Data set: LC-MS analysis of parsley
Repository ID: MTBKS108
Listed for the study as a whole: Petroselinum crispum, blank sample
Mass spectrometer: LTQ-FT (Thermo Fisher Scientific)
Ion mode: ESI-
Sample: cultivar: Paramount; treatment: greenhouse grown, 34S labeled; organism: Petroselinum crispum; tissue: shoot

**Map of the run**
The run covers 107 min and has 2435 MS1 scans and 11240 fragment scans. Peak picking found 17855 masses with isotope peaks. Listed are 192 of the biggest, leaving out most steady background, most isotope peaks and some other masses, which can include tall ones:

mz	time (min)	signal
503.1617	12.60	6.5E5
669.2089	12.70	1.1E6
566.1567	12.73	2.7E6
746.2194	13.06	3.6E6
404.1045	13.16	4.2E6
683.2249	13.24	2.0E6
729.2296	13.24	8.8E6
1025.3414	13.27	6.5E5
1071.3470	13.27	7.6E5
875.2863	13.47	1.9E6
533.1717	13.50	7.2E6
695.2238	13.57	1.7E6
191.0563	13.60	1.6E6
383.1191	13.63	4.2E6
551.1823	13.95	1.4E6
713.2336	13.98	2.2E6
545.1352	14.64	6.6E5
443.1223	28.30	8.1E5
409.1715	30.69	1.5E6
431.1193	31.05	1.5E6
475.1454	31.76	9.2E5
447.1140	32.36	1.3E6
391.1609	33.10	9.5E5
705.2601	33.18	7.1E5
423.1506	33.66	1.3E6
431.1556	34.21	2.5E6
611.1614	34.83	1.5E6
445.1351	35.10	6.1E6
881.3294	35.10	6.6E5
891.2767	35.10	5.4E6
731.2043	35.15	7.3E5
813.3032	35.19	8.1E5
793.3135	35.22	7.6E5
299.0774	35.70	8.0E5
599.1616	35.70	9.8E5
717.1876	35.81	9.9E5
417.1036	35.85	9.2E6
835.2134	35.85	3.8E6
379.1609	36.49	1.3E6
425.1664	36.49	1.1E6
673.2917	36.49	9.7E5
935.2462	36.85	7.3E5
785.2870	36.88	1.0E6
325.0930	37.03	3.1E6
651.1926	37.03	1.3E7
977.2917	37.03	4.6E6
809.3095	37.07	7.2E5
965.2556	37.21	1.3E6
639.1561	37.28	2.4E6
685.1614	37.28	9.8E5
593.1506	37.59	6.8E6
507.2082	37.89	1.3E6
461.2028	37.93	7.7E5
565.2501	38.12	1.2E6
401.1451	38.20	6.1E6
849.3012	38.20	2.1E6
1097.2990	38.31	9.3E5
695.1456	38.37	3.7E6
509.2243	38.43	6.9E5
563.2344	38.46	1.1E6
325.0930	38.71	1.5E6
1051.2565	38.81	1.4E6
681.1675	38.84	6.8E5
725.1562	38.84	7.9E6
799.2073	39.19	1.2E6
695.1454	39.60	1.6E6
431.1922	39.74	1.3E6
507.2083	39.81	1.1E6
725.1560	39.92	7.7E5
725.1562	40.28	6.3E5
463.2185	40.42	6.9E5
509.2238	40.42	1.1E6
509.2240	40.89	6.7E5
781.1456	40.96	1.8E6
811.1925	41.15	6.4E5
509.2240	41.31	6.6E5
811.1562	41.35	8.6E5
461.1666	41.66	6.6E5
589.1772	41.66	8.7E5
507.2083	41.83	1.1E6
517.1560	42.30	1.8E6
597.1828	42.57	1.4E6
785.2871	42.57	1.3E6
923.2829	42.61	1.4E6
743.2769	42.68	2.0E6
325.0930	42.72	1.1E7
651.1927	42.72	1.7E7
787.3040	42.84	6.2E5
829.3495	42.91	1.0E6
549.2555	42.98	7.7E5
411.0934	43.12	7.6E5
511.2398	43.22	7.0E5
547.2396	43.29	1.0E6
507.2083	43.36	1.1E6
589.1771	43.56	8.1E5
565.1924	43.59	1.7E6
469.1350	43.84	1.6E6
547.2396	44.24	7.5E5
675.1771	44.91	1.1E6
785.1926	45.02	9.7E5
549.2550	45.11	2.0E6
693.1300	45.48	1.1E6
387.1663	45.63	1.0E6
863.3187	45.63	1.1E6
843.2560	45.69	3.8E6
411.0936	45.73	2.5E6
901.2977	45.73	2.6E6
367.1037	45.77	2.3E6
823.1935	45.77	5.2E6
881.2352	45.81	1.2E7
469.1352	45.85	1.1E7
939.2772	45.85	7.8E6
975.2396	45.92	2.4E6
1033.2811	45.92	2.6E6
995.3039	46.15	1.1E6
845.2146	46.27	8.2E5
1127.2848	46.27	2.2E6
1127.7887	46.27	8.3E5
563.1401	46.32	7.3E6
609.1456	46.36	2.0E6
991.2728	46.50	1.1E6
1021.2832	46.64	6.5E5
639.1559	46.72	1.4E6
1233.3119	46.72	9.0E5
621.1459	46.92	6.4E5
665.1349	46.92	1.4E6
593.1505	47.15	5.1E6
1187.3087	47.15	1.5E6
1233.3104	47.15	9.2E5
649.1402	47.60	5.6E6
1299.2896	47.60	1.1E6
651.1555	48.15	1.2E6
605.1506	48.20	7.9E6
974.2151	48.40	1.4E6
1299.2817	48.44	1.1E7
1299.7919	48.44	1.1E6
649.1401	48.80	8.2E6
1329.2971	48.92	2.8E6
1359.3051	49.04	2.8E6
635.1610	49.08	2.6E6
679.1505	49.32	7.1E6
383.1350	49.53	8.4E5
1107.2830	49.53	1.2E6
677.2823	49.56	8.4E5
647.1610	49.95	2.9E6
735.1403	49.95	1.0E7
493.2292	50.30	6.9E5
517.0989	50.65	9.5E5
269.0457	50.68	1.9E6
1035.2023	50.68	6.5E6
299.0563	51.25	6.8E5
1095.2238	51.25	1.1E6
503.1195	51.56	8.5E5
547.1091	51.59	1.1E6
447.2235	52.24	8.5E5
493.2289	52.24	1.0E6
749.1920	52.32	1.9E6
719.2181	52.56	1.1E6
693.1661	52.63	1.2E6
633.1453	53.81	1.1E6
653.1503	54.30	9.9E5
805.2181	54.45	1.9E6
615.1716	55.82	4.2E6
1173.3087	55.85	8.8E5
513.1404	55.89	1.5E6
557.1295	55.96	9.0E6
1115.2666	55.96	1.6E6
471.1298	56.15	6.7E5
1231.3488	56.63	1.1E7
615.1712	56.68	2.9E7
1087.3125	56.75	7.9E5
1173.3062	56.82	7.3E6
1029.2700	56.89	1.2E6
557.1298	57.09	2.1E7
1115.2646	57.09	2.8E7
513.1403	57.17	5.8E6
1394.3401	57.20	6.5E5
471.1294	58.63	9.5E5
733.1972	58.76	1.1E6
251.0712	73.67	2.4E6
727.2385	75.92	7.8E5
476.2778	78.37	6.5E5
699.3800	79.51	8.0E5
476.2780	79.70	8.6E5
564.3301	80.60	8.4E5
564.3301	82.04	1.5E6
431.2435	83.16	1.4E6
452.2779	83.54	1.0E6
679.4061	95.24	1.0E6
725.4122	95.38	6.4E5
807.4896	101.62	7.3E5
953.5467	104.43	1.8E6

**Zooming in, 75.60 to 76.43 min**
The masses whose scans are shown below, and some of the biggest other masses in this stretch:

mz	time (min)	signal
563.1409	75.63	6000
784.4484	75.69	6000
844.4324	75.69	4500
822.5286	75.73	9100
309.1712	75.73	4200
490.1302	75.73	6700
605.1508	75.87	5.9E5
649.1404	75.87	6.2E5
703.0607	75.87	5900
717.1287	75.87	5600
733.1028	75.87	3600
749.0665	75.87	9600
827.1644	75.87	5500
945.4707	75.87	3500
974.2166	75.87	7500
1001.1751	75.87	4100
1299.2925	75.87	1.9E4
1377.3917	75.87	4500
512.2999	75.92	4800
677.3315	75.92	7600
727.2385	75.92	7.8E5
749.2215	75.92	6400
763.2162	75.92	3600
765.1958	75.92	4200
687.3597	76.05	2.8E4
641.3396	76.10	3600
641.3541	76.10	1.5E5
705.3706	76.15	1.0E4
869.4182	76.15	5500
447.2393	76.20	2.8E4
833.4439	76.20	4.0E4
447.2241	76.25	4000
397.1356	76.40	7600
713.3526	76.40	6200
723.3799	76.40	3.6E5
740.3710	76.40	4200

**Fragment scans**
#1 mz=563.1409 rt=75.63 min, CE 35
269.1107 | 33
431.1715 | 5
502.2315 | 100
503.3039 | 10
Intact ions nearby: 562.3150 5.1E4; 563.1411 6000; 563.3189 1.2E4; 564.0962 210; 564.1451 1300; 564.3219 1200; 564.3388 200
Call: Tentative composition C26H27O14-. A better scan would help confirm this. Some main peaks are unassigned, so the spectrum may be mixed. The spectrum may be mixed.

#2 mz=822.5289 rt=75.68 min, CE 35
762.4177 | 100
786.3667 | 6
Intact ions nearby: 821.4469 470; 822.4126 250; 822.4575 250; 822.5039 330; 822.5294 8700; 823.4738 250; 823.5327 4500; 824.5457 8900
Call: Tentative composition C45H77NO10P-. Some main peaks are unassigned, so the spectrum may be mixed.

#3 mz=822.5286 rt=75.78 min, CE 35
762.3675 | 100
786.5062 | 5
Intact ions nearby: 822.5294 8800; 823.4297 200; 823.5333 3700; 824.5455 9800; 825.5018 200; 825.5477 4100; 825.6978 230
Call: Tentative composition C45H77NO10P-. Some main peaks are unassigned, so the spectrum may be mixed.

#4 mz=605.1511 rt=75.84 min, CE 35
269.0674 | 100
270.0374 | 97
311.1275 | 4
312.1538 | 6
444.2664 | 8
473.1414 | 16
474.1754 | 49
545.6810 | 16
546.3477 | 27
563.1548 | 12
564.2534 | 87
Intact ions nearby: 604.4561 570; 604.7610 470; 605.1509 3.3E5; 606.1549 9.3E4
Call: Tentative composition C28H29O15-.

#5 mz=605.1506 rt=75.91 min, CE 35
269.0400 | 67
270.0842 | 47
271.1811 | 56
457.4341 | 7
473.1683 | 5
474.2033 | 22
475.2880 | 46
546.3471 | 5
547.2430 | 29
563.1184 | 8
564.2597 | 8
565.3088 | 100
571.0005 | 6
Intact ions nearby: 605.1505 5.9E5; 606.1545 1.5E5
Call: Tentative composition C28H29O15-. Some main peaks are unassigned, so the spectrum may be mixed.

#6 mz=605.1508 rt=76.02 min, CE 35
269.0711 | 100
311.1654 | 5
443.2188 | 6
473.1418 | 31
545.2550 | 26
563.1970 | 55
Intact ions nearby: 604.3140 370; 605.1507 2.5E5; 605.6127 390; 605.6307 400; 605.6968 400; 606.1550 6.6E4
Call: The ion is C28H29O15-. A better scan would help confirm this. Some main peaks are unassigned, so the spectrum may be mixed.

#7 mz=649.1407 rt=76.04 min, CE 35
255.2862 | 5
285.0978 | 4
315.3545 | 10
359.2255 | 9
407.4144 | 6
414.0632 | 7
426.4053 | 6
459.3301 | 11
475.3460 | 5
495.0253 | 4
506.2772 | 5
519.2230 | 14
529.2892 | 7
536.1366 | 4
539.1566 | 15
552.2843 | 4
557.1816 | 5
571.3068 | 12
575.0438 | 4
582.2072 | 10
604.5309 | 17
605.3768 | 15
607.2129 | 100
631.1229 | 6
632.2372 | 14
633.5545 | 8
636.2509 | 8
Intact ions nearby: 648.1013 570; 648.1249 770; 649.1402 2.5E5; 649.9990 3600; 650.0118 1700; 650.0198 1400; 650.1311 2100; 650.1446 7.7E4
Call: Tentative composition C29H29O17-. Some main peaks are unassigned, so the spectrum may be mixed.

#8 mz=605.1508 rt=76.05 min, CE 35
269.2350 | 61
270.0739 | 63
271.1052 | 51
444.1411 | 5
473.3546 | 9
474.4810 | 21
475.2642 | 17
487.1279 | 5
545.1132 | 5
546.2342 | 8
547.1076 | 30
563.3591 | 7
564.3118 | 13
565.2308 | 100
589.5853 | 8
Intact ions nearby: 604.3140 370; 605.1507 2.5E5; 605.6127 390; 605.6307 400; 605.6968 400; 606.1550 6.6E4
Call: The ion is C28H29O15-. A better scan would help confirm this. Some main peaks are unassigned, so the spectrum may be mixed.

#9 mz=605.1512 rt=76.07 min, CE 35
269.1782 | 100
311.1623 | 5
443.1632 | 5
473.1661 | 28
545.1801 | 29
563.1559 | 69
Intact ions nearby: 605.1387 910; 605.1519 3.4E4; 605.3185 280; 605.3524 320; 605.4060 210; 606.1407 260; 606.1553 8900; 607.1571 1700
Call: The ion is C28H29O15-. A better scan would help confirm this. Some main peaks are unassigned, so the spectrum may be mixed.

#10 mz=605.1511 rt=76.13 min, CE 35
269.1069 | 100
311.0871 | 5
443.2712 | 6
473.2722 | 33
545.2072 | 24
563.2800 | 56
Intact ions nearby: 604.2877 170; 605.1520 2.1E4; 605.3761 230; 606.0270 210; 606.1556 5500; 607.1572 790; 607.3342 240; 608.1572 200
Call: The ion is C28H29O15-. A better scan would help confirm this. Some main peaks are unassigned, so the spectrum may be mixed.

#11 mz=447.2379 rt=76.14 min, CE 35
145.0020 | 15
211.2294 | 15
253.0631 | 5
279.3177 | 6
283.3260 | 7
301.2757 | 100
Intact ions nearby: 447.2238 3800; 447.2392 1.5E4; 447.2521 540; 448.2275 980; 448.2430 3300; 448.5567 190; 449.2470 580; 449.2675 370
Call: Tentative composition C25H35O7-. A better scan would help confirm this. Some main peaks are unassigned, so the spectrum may be mixed.

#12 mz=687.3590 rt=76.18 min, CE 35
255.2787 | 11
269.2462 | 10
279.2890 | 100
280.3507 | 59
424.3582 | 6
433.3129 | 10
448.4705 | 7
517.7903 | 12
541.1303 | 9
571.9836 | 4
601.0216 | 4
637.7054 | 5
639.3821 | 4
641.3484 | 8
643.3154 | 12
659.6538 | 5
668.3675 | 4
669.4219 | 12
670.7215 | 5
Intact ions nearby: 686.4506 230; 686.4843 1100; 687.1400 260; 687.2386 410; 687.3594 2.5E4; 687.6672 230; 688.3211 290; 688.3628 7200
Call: Tentative composition C34H55O14-. Some main peaks are unassigned, so the spectrum may be mixed.

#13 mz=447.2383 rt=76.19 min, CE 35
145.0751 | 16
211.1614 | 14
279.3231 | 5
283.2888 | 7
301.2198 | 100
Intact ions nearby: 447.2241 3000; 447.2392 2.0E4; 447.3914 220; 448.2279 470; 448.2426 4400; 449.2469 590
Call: Tentative composition C25H35O7-. A better scan would help confirm this.

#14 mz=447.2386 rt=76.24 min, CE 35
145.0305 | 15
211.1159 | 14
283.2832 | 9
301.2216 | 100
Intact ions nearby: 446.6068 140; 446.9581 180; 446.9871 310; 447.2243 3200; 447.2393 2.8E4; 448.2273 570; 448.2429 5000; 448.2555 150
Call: Tentative composition C25H35O7-. A better scan would help confirm this.

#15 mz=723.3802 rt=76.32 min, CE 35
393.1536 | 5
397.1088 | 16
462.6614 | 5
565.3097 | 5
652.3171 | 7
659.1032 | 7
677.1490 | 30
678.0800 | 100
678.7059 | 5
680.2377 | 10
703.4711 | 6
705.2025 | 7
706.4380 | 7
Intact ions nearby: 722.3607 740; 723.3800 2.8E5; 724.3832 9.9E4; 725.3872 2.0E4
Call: Tentative composition C34H59O16-. Some main peaks are unassigned, so the spectrum may be mixed.

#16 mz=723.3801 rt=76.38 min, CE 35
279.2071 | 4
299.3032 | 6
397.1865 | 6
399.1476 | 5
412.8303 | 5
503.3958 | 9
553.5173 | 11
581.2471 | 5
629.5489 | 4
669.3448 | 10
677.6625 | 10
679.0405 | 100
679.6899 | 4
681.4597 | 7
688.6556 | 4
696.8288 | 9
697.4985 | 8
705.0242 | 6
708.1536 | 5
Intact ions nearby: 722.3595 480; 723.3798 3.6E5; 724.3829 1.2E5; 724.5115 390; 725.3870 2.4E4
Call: Tentative composition C34H59O16-. Some main peaks are unassigned, so the spectrum may be mixed.

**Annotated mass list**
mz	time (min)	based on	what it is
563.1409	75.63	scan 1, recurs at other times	tentatively C26H27O14- (the spectrum may be mixed) (perhaps background, or a peak's tail)
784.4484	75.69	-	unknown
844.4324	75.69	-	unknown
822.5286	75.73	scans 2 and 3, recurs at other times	tentatively C45H77NO10P- (the spectrum may be mixed) (perhaps background, or a peak's tail)
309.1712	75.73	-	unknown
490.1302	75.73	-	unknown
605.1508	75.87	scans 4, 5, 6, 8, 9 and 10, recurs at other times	tentatively C28H29O15- (perhaps background, or a peak's tail)
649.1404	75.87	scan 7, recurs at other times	tentatively C29H29O17- (the spectrum may be mixed) (perhaps background, or a peak's tail)
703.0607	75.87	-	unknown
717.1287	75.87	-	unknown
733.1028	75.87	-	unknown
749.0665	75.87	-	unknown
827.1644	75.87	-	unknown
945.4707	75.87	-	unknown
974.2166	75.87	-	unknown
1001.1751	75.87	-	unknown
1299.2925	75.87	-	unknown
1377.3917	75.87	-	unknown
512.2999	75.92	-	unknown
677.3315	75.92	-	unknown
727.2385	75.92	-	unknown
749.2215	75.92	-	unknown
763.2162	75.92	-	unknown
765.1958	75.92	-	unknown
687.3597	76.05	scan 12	tentatively C34H55O14- (the spectrum may be mixed)
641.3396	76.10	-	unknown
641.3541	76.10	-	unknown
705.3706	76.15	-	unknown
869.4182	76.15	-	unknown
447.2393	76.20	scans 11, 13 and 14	tentatively C25H35O7- (the spectrum may be mixed)
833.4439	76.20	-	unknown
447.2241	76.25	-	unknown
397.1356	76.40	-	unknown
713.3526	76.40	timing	probably [M+Cl]- of the molecule that gives 723.3799 (tentatively C33H58O14)
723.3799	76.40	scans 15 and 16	tentatively C34H59O16- (the spectrum may be mixed), which with 713.3526 and 740.3710 fits [M+HCOO]- of C33H58O14
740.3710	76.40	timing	probably [M+NO3]- of the molecule that gives 723.3799 (tentatively C33H58O14)

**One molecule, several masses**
- At 76.40 min, 3 masses probably come from one molecule, C33H58O14: 723.3799 [M+HCOO]-, 713.3526 [M+Cl]- and 740.3710 [M+NO3]-.